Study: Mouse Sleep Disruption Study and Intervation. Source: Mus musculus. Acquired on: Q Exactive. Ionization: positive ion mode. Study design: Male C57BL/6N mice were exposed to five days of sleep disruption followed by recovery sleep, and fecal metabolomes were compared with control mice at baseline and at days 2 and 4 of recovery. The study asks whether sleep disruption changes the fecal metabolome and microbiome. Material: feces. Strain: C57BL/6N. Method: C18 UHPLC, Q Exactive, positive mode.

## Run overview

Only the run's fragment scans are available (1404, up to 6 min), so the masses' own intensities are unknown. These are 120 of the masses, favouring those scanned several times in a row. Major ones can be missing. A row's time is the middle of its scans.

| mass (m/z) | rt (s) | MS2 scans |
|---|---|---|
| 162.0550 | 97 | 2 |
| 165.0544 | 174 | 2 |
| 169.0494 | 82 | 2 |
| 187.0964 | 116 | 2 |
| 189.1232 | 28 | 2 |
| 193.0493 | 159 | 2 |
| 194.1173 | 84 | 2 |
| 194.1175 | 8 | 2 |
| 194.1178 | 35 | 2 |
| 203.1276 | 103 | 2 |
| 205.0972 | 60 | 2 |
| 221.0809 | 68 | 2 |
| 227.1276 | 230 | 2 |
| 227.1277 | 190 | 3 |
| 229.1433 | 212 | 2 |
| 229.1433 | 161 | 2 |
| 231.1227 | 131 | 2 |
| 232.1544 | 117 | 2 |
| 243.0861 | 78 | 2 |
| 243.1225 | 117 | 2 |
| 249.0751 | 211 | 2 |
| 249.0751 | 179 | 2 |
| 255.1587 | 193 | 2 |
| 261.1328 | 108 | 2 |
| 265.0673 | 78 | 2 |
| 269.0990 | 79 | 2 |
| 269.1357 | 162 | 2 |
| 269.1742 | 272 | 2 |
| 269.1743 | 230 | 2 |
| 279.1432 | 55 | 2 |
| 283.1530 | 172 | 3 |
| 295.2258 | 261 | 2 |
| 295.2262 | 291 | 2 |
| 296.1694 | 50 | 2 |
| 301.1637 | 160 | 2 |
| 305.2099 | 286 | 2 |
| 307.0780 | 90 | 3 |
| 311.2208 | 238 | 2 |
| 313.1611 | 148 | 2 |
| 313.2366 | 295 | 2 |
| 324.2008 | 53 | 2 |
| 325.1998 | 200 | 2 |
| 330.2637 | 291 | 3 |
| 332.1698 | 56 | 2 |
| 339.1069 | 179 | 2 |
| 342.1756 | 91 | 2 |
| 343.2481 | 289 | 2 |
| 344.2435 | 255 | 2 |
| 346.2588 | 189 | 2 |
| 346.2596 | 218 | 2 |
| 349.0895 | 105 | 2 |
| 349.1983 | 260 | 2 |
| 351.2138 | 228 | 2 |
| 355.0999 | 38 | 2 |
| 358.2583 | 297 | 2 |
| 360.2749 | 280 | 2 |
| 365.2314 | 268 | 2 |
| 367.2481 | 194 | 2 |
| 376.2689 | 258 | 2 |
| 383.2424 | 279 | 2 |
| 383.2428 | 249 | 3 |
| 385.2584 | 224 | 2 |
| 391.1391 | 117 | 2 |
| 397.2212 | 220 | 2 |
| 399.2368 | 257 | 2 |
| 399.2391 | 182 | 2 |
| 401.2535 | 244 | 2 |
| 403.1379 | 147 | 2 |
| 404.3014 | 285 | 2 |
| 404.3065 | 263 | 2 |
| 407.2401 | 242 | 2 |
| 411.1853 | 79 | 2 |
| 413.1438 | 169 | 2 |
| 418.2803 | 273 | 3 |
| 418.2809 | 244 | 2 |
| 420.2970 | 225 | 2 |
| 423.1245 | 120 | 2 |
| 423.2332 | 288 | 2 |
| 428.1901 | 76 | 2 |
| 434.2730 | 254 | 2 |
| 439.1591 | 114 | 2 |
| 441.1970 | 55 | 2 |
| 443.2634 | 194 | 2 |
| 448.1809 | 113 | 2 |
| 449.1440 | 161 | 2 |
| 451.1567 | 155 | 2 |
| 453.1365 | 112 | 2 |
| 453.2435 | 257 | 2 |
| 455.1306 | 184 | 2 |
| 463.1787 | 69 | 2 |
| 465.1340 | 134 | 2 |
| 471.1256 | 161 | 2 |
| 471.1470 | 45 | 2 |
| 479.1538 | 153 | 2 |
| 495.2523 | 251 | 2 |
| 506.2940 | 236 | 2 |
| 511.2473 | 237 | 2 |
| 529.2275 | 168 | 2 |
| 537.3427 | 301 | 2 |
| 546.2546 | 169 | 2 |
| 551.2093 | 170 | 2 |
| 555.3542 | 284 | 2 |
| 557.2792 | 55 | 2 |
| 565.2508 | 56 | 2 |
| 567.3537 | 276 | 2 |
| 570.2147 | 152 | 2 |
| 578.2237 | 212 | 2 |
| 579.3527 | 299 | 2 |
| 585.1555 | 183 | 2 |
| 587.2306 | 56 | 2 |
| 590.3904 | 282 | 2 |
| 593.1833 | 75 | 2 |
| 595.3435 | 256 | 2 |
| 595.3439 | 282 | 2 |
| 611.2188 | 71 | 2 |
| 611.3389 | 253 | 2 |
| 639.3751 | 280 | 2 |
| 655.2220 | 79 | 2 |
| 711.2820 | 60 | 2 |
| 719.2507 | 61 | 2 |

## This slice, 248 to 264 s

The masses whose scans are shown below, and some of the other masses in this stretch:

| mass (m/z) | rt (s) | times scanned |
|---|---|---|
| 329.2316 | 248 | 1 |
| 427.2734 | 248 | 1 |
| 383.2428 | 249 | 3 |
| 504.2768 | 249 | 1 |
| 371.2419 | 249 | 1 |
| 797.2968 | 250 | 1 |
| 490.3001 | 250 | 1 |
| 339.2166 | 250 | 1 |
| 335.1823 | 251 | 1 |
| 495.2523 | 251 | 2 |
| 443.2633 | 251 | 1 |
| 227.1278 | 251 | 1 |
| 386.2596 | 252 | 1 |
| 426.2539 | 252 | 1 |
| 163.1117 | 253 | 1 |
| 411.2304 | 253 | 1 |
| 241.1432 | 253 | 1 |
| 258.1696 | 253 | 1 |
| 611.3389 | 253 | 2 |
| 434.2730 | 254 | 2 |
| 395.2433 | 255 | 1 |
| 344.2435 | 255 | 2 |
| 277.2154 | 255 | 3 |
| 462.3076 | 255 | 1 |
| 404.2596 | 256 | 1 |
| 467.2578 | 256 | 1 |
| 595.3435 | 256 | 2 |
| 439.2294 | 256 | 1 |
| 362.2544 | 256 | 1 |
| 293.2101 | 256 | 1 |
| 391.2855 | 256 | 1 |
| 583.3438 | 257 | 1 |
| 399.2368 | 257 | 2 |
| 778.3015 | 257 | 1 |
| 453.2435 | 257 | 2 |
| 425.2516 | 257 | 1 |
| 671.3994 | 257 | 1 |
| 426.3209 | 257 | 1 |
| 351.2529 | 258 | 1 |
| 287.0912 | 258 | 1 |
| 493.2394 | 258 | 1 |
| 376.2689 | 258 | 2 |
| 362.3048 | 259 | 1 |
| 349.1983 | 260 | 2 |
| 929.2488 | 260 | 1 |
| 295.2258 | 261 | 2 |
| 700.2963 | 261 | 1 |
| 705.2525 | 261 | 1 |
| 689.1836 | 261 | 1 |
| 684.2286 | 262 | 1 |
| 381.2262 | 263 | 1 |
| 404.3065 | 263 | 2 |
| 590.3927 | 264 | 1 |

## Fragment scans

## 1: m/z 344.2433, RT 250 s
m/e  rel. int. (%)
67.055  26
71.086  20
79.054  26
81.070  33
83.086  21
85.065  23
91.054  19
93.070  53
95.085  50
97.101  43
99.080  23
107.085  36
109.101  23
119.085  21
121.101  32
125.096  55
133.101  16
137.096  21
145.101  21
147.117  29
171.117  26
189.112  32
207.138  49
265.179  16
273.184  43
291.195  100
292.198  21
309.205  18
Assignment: Best ion formula, uncertain: C18H34NO5+. This spectrum alone may not be enough to confirm it. (p = 0.52).
Fragment ions:
  309.205: C18H29O4+
  291.195: C18H27O3+
  273.184: C18H25O2+
  265.179: C16H25O3+
  189.112: C9H17O4+
  171.117: C13H15+
  147.117: C11H15+
  145.101: C11H13+
  137.096: C9H13O+
  133.101: C10H13+
  125.096: C8H13O+
  121.101: C9H13+
  119.085: C9H11+
  109.101: C8H13+
  107.085: C8H11+
  99.080: C6H11O+
  97.101: C7H13+
  95.085: C7H11+
  93.070: C7H9+
  91.054: C7H7+
  85.065: C5H9O+
  83.086: C6H11+
  81.070: C6H9+
  79.054: C6H7+
  71.086: C5H11+
  67.055: C5H7+

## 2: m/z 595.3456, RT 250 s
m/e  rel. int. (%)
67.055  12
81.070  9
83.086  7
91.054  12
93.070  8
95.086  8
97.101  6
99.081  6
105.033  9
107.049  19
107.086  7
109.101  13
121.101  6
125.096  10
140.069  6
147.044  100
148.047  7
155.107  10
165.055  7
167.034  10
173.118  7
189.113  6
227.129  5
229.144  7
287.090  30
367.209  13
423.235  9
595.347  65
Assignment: Tentative formulas, best first: C32H51O10+, score 0.34. By mass alone: 173.118 C9H17O3+, 155.107 C9H15O2+, 125.096 C8H13O+, 121.101 C9H13+, 109.101 C8H13+, 107.086 C8H11+, 99.081 C6H11O+, 97.101 C7H13+, 95.086 C7H11+, 93.070 C7H9+, 91.054 C7H7+, 83.086 C6H11+, 81.070 C6H9+, 67.055 C5H7+.

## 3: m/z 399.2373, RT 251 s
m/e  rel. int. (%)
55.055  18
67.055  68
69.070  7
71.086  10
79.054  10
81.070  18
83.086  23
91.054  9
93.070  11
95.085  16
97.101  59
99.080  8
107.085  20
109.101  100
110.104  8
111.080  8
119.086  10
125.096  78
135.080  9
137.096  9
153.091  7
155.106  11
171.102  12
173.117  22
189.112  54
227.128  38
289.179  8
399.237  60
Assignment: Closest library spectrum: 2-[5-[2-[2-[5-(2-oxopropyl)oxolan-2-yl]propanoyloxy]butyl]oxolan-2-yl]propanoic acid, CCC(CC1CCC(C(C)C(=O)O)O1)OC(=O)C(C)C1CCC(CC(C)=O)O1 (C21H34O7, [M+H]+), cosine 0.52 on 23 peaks; too weak to name it. Tentative formulas, best first: C21H35O7+, score 0.90. Assuming C21H35O7+: peaks explained: 289.179 C18H25O3+, 227.128 C12H19O4+, 189.112 C9H17O4+, 173.117 C9H17O3+, 171.102 C9H15O3+, 155.106 C9H15O2+, 153.091 C9H13O2+, 137.096 C9H13O+, 135.080 C9H11O+, 125.096 C8H13O+, 119.086 C9H11+, 111.080 C7H11O+, 109.101 C8H13+, 107.085 C8H11+, 99.080 C6H11O+, 97.101 C7H13+, 95.085 C7H11+, 93.070 C7H9+, 91.054 C7H7+, 83.086 C6H11+, 81.070 C6H9+, 79.054 C6H7+, 71.086 C5H11+, 69.070 C5H9+, 67.055 C5H7+, 55.055 C4H7+.

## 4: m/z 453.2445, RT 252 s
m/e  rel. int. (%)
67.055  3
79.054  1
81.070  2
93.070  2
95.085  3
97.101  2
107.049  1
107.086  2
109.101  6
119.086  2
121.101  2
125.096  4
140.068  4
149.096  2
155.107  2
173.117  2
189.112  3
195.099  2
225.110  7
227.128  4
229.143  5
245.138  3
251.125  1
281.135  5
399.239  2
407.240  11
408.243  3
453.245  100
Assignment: Best ion formula, uncertain: C22H38NaO8+. Another ion of the same compound would help confirm this. (p = 0.60).
Fragment ions:
  453.245: C22H38NaO8+ (precursor)
  407.240: C21H36NaO6+
  399.239: C21H35O7+
  281.135: C13H22NaO5+
  251.125: C12H20NaO4+
  245.138: C12H21O5+
  229.143: C12H21O4+
  227.128: C12H19O4+
  225.110: C10H18NaO4+
  195.099: C9H16NaO3+
  189.112: C9H17O4+
  173.117: C9H17O3+
  155.107: C9H15O2+
  149.096: C10H13O+
  125.096: C8H13O+
  121.101: C9H13+
  119.086: C9H11+
  109.101: C8H13+
  107.086: C8H11+
  107.049: C7H7O+
  97.101: C7H13+
  95.085: C7H11+
  93.070: C7H9+
  81.070: C6H9+
  79.054: C6H7+
  67.055: C5H7+

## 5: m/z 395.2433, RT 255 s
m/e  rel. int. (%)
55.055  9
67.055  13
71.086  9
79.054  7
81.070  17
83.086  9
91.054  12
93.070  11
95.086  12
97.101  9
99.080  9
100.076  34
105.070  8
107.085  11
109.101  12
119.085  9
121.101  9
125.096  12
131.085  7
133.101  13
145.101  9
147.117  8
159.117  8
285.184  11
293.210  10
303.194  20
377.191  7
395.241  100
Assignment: Tentative formulas, best first: C23H31N4O2+, score 0.31. By mass alone: 159.117 C12H15+, 147.117 C11H15+, 145.101 C11H13+, 133.101 C10H13+, 131.085 C10H11+, 121.101 C9H13+, 119.085 C9H11+, 109.101 C8H13+, 107.085 C8H11+, 105.070 C8H9+, 97.101 C7H13+, 95.086 C7H11+, 93.070 C7H9+, 91.054 C7H7+, 83.086 C6H11+, 81.070 C6H9+, 79.054 C6H7+, 71.086 C5H11+, 67.055 C5H7+, 55.055 C4H7+. Often a marker: 91.054 (benzyl or tropylium); isomers are possible.

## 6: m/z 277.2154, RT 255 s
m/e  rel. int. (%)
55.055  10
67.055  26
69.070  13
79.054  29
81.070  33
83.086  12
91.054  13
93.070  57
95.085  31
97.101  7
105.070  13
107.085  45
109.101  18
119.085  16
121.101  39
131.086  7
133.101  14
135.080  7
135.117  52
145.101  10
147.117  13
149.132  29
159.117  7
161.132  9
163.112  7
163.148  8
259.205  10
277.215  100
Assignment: The ion is C18H29O2+. (p = 1.00).
Fragment ions:
  277.215: C18H29O2+ (precursor)
  259.205: C18H27O+
  163.148: C12H19+
  163.112: C11H15O+
  161.132: C12H17+
  159.117: C12H15+
  149.132: C11H17+
  147.117: C11H15+
  145.101: C11H13+
  135.117: C10H15+
  135.080: C9H11O+
  133.101: C10H13+
  131.086: C10H11+
  121.101: C9H13+
  119.085: C9H11+
  109.101: C8H13+
  107.085: C8H11+
  105.070: C8H9+
  97.101: C7H13+
  95.085: C7H11+
  93.070: C7H9+
  91.054: C7H7+
  83.086: C6H11+
  81.070: C6H9+
  79.054: C6H7+
  69.070: C5H9+
  67.055: C5H7+
  55.055: C4H7+

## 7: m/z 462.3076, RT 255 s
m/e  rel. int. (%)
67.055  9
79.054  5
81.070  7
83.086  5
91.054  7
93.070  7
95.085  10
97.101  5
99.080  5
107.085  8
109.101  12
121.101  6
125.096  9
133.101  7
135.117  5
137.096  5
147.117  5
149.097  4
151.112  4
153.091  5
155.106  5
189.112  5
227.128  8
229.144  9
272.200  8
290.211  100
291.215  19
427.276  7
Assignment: By mass alone: 135.117 C10H15+, 133.101 C10H13+, 121.101 C9H13+, 109.101 C8H13+, 107.085 C8H11+, 95.085 C7H11+, 93.070 C7H9+, 91.054 C7H7+, 83.086 C6H11+, 81.070 C6H9+, 67.055 C5H7+.

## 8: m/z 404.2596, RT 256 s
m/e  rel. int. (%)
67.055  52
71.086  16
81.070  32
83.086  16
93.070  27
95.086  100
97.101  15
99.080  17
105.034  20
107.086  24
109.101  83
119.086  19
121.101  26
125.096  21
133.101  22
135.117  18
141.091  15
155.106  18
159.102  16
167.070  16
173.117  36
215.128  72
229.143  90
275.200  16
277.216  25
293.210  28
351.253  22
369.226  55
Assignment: By mass alone: 173.117 C9H17O3+, 159.102 C8H15O3+, 135.117 C10H15+, 133.101 C10H13+, 121.101 C9H13+, 119.086 C9H11+, 109.101 C8H13+, 107.086 C8H11+, 97.101 C7H13+, 95.086 C7H11+, 93.070 C7H9+, 83.086 C6H11+, 81.070 C6H9+, 71.086 C5H11+, 67.055 C5H7+.

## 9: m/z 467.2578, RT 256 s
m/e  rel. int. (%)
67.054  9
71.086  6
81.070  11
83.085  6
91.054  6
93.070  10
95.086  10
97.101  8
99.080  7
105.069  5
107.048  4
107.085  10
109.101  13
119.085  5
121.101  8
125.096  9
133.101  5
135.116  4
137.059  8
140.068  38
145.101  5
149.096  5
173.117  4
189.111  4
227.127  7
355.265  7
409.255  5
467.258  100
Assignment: By mass alone: 145.101 C11H13+, 135.116 C10H15+, 133.101 C10H13+, 125.096 C8H13O+, 121.101 C9H13+, 119.085 C9H11+, 109.101 C8H13+, 107.085 C8H11+, 105.069 C8H9+, 97.101 C7H13+, 95.086 C7H11+, 93.070 C7H9+, 91.054 C7H7+, 83.085 C6H11+, 81.070 C6H9+, 71.086 C5H11+, 67.054 C5H7+. Often a marker: 91.054 (benzyl or tropylium); isomers are possible.

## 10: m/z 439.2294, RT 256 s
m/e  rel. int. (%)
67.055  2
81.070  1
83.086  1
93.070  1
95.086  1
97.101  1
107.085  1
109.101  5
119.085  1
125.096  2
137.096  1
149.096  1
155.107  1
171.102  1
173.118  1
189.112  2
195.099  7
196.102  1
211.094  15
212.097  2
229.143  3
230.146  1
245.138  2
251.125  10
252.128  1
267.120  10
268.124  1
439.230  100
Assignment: C21H36NaO8+; most likely C21H36O8 as [M+Na]+. No structure assigned. (p = 0.95).
Fragment ions:
  439.230: C21H36NaO8+ (precursor)
  267.120: C12H20NaO5+
  251.125: C12H20NaO4+
  245.138: C12H21O5+
  229.143: C12H21O4+
  211.094: C9H16NaO4+
  195.099: C9H16NaO3+
  189.112: C9H17O4+
  173.118: C9H17O3+
  171.102: C9H15O3+
  155.107: C9H15O2+
  137.096: C9H13O+
  125.096: C8H13O+
  119.085: C9H11+
  109.101: C8H13+
  107.085: C8H11+
  97.101: C7H13+
  95.086: C7H11+
  93.070: C7H9+
  83.086: C6H11+
  81.070: C6H9+
  67.055: C5H7+

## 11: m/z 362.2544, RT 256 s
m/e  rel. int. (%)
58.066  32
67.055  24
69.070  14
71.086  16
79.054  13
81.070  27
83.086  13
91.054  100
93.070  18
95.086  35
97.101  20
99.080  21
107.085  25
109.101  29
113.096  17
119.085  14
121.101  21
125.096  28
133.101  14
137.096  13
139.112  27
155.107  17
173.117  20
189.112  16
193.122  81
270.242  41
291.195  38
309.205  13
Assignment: The ion is C18H36NO6+. (p = 0.99).
Fragment ions:
  309.205: C18H29O4+
  291.195: C18H27O3+
  270.242: C16H32NO2+
  193.122: C12H17O2+
  189.112: C9H17O4+
  173.117: C9H17O3+
  155.107: C9H15O2+
  139.112: C9H15O+
  137.096: C9H13O+
  133.101: C10H13+
  125.096: C8H13O+
  121.101: C9H13+
  119.085: C9H11+
  113.096: C7H13O+
  109.101: C8H13+
  107.085: C8H11+
  99.080: C6H11O+
  97.101: C7H13+
  95.086: C7H11+
  93.070: C7H9+
  91.054: C7H7+
  83.086: C6H11+
  81.070: C6H9+
  79.054: C6H7+
  71.086: C5H11+
  69.070: C5H9+
  67.055: C5H7+

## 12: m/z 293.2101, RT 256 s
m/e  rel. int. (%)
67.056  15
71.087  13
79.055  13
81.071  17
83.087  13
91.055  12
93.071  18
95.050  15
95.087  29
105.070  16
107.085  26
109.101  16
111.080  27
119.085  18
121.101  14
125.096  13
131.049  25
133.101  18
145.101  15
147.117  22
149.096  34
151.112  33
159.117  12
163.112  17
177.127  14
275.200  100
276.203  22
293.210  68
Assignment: The ion is C18H29O3+. (p = 1.00).
Fragment ions:
  293.210: C18H29O3+ (precursor)
  275.200: C18H27O2+
  177.127: C12H17O+
  163.112: C11H15O+
  159.117: C12H15+
  151.112: C10H15O+
  149.096: C10H13O+
  147.117: C11H15+
  145.101: C11H13+
  133.101: C10H13+
  131.049: C9H7O+
  125.096: C8H13O+
  121.101: C9H13+
  119.085: C9H11+
  111.080: C7H11O+
  109.101: C8H13+
  107.085: C8H11+
  105.070: C8H9+

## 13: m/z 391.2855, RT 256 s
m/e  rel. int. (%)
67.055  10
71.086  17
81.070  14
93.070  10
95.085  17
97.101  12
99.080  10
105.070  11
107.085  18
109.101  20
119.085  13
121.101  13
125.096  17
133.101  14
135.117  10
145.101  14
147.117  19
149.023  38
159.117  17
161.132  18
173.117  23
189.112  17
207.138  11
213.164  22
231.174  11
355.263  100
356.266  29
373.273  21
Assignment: The ion is C24H39O4+. (p = 1.00). Class: Steroids and steroid derivatives.
Fragment ions:
  373.273: C24H37O3+
  355.263: C24H35O2+
  231.174: C16H23O+
  213.164: C16H21+
  207.138: C13H19O2+
  189.112: C9H17O4+
  173.117: C9H17O3+
  161.132: C12H17+
  159.117: C12H15+
  149.023: C8H5O3+
  147.117: C11H15+
  145.101: C11H13+
  135.117: C10H15+
  133.101: C10H13+
  125.096: C8H13O+
  121.101: C9H13+
  119.085: C9H11+
  109.101: C8H13+
  107.085: C8H11+
  105.070: C8H9+
  99.080: C6H11O+
  97.101: C7H13+
  95.085: C7H11+
  93.070: C7H9+
  81.070: C6H9+
  71.086: C5H11+
  67.055: C5H7+

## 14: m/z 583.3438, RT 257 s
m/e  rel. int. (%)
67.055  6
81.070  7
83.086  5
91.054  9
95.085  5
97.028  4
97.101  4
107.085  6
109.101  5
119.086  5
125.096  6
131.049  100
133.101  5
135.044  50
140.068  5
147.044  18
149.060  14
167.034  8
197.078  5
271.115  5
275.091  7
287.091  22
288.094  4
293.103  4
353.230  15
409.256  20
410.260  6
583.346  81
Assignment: By mass alone: 107.085 C8H11+, 95.085 C7H11+, 91.054 C7H7+, 83.086 C6H11+, 81.070 C6H9+, 67.055 C5H7+.

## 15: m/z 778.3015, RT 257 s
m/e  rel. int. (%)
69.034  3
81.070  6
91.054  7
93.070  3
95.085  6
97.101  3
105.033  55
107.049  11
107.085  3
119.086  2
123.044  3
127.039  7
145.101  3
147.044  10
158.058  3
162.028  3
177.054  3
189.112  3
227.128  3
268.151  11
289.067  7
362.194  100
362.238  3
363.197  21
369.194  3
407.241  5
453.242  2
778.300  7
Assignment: By mass alone: 95.085 C7H11+, 91.054 C7H7+, 81.070 C6H9+.

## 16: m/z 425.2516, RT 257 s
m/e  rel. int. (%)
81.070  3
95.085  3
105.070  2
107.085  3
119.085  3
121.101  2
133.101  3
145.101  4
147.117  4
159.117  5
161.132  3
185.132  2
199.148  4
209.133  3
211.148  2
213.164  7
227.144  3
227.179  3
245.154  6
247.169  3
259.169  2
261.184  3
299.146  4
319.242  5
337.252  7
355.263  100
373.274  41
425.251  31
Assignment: The ion is C21H38NaO7+. Another ion of the same compound would help confirm this. Some main peaks are unassigned, so the spectrum may be mixed.

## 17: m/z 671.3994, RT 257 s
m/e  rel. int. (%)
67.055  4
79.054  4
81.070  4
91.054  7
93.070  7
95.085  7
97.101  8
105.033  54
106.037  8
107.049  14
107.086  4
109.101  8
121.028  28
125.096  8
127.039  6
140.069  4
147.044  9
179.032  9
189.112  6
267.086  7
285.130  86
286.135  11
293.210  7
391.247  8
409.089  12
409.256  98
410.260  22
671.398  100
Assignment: By mass alone: 127.039 C6H7O3+, 109.101 C8H13+, 97.101 C7H13+, 95.085 C7H11+, 93.070 C7H9+, 91.054 C7H7+.

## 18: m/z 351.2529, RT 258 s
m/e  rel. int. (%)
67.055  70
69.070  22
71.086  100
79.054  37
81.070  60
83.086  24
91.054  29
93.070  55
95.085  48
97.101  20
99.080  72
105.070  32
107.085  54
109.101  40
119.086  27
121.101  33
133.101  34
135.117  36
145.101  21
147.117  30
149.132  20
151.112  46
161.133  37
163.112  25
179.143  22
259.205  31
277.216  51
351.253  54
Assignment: The ion is C21H35O4+. (p = 1.00).
Fragment ions:
  351.253: C21H35O4+ (precursor)
  277.216: C18H29O2+
  259.205: C18H27O+
  179.143: C12H19O+
  163.112: C11H15O+
  161.133: C12H17+
  151.112: C10H15O+
  149.132: C11H17+
  147.117: C11H15+
  145.101: C11H13+
  135.117: C10H15+
  133.101: C10H13+
  121.101: C9H13+
  119.086: C9H11+
  109.101: C8H13+
  107.085: C8H11+
  105.070: C8H9+
  99.080: C6H11O+
  97.101: C7H13+
  95.085: C7H11+
  93.070: C7H9+
  91.054: C7H7+
  83.086: C6H11+
  81.070: C6H9+
  79.054: C6H7+
  71.086: C5H11+
  69.070: C5H9+
  67.055: C5H7+

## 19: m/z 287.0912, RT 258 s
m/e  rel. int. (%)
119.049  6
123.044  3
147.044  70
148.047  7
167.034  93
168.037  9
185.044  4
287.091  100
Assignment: Neutral formula C16H14O5 ([M+H]+); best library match Sakuranetin, SMILES C1(=O)CC(c2ccc(O)cc2)Oc2cc(OC)cc(O)c21. Regioisomers cannot be ruled out by MS2. Belongs to Flavonoids.
Fragment ions:
  287.091: C16H15O5+ (precursor)
  167.034: C8H7O4+
  147.044: C9H7O2+
  123.044: C7H7O2+
  119.049: C8H7O+

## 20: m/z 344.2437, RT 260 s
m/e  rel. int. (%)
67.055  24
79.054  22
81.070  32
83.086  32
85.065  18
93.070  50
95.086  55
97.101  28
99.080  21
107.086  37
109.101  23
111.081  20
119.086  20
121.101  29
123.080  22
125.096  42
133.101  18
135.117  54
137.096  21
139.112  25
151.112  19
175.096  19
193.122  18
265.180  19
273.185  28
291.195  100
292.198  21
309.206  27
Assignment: C18H34NO5+; most likely C18H30O5 as [M+NH4]+. No structure assigned. (p = 0.93).
Fragment ions:
  309.206: C18H29O4+
  291.195: C18H27O3+
  273.185: C18H25O2+
  265.180: C16H25O3+
  175.096: C8H15O4+
  151.112: C10H15O+
  139.112: C9H15O+
  137.096: C9H13O+
  135.117: C10H15+
  133.101: C10H13+
  125.096: C8H13O+
  123.080: C8H11O+
  121.101: C9H13+
  119.086: C9H11+
  111.081: C7H11O+
  109.101: C8H13+
  107.086: C8H11+
  99.080: C6H11O+
  97.101: C7H13+
  95.086: C7H11+
  93.070: C7H9+
  85.065: C5H9O+
  83.086: C6H11+
  81.070: C6H9+
  79.054: C6H7+
  67.055: C5H7+

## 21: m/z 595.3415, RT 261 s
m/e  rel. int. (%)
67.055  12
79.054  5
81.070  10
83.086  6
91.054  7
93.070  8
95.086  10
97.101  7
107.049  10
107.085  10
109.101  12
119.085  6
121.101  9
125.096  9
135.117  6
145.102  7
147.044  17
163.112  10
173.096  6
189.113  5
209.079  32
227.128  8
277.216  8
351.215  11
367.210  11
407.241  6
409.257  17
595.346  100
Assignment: Tentative formulas, best first: C30H52NaO10+, score 0.09. By mass alone: 163.112 C11H15O+, 145.102 C11H13+, 135.117 C10H15+, 121.101 C9H13+, 119.085 C9H11+, 109.101 C8H13+, 107.085 C8H11+, 107.049 C7H7O+, 97.101 C7H13+, 95.086 C7H11+, 93.070 C7H9+, 91.054 C7H7+, 83.086 C6H11+, 81.070 C6H9+, 79.054 C6H7+, 67.055 C5H7+. Often a marker: 91.054 (benzyl or tropylium); isomers are possible.

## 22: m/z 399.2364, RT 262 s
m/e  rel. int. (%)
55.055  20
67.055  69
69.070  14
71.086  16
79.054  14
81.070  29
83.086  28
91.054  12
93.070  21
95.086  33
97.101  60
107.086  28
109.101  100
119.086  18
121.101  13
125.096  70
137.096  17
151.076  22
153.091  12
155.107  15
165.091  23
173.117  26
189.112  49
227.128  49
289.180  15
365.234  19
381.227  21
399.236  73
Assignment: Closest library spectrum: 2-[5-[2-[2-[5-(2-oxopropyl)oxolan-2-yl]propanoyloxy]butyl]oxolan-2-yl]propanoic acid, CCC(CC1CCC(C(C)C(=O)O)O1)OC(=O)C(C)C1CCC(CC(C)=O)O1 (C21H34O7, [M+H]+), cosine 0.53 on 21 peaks; too weak to name it. Tentative formulas, best first: C21H35O7+, score 0.84. Assuming C21H35O7+: assigned product ions: 381.227 C21H33O6+, 289.180 C18H25O3+, 227.128 C12H19O4+, 189.112 C9H17O4+, 173.117 C9H17O3+, 165.091 C10H13O2+, 155.107 C9H15O2+, 153.091 C9H13O2+, 151.076 C9H11O2+, 137.096 C9H13O+, 125.096 C8H13O+, 121.101 C9H13+, 119.086 C9H11+, 109.101 C8H13+, 107.086 C8H11+, 97.101 C7H13+, 95.086 C7H11+, 93.070 C7H9+, 91.054 C7H7+, 83.086 C6H11+, 81.070 C6H9+, 79.054 C6H7+, 71.086 C5H11+, 69.070 C5H9+, 67.055 C5H7+, 55.055 C4H7+. Precursor loses H2O to 381.227.

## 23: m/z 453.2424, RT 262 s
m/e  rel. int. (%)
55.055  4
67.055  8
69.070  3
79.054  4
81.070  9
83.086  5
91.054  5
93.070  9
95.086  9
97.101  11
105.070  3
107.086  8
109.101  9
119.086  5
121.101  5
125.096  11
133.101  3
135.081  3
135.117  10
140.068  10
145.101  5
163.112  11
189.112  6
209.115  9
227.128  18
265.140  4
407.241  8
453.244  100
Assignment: By mass alone: 163.112 C11H15O+, 145.101 C11H13+, 135.117 C10H15+, 135.081 C9H11O+, 133.101 C10H13+, 125.096 C8H13O+, 121.101 C9H13+, 119.086 C9H11+, 109.101 C8H13+, 107.086 C8H11+, 105.070 C8H9+, 97.101 C7H13+, 95.086 C7H11+, 93.070 C7H9+, 91.054 C7H7+, 83.086 C6H11+, 81.070 C6H9+, 79.054 C6H7+, 69.070 C5H9+, 67.055 C5H7+, 55.055 C4H7+. Often a marker: 91.054 (benzyl or tropylium); isomers are possible.

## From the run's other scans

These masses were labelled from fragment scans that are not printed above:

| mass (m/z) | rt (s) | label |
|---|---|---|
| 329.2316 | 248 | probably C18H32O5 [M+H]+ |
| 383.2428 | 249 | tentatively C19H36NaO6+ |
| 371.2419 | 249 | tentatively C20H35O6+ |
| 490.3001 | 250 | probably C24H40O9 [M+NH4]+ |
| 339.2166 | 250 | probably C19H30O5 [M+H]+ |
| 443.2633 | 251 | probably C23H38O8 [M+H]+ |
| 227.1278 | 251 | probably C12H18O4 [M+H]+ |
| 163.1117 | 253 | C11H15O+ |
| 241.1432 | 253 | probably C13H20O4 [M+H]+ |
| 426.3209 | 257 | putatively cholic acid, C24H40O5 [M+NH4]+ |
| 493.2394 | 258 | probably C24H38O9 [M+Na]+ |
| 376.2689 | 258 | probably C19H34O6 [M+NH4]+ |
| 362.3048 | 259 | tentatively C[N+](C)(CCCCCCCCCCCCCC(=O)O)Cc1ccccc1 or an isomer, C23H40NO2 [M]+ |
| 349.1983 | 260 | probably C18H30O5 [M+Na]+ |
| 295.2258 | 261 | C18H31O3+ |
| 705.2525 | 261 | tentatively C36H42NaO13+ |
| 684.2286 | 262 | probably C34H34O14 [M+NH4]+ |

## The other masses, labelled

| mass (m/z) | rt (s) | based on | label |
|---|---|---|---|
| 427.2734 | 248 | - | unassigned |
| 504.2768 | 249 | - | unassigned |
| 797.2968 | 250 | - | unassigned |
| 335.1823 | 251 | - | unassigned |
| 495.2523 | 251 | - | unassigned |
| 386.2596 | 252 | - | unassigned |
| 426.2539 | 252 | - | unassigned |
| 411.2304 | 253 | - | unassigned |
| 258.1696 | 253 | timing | probably [M+NH4]+ of the molecule that gives 241.1432 (C13H20O4) |
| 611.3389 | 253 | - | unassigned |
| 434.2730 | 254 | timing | probably [M+NH4]+ of the molecule that gives 439.2294 (C21H36O8) |
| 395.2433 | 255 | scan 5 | unassigned |
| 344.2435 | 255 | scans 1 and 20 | probably C18H30O5 [M+NH4]+ |
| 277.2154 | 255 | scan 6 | C18H29O2+ |
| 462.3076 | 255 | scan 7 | unassigned |
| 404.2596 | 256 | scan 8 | unassigned |
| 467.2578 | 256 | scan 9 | unassigned |
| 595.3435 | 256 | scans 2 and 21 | unassigned |
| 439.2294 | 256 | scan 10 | probably C21H36O8 [M+Na]+ |
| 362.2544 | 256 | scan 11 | C18H36NO6+ |
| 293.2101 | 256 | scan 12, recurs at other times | C18H29O3+ (perhaps background, or a peak's tail) |
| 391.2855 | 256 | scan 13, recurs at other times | C24H39O4+ (perhaps background, or a peak's tail) |
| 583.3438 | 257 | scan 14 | unassigned |
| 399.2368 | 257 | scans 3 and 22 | unassigned |
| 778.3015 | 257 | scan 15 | unassigned |
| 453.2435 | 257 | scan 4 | tentatively C22H38NaO8+ |
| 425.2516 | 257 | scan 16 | probably C21H38NaO7+ (the spectrum may be mixed) |
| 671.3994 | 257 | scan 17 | unassigned |
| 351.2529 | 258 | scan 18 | C21H35O4+ |
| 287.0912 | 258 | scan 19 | putatively Sakuranetin, C16H14O5 [M+H]+ |
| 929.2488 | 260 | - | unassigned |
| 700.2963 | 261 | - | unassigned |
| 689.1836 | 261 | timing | probably [M+Na]+ of the molecule that gives 684.2286 (C34H34O14) |
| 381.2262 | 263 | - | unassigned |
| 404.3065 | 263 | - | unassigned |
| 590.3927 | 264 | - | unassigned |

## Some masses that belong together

- At 253 s, 2 masses probably come from one molecule, C13H20O4: 241.1432 [M+H]+ and 258.1696 [M+NH4]+.
- At 256 s, 2 masses probably come from one molecule, C21H36O8: 439.2294 [M+Na]+ and 434.2730 [M+NH4]+.
- At 262 s, 2 masses probably come from one molecule, C34H34O14: 684.2286 [M+NH4]+ and 689.1836 [M+Na]+.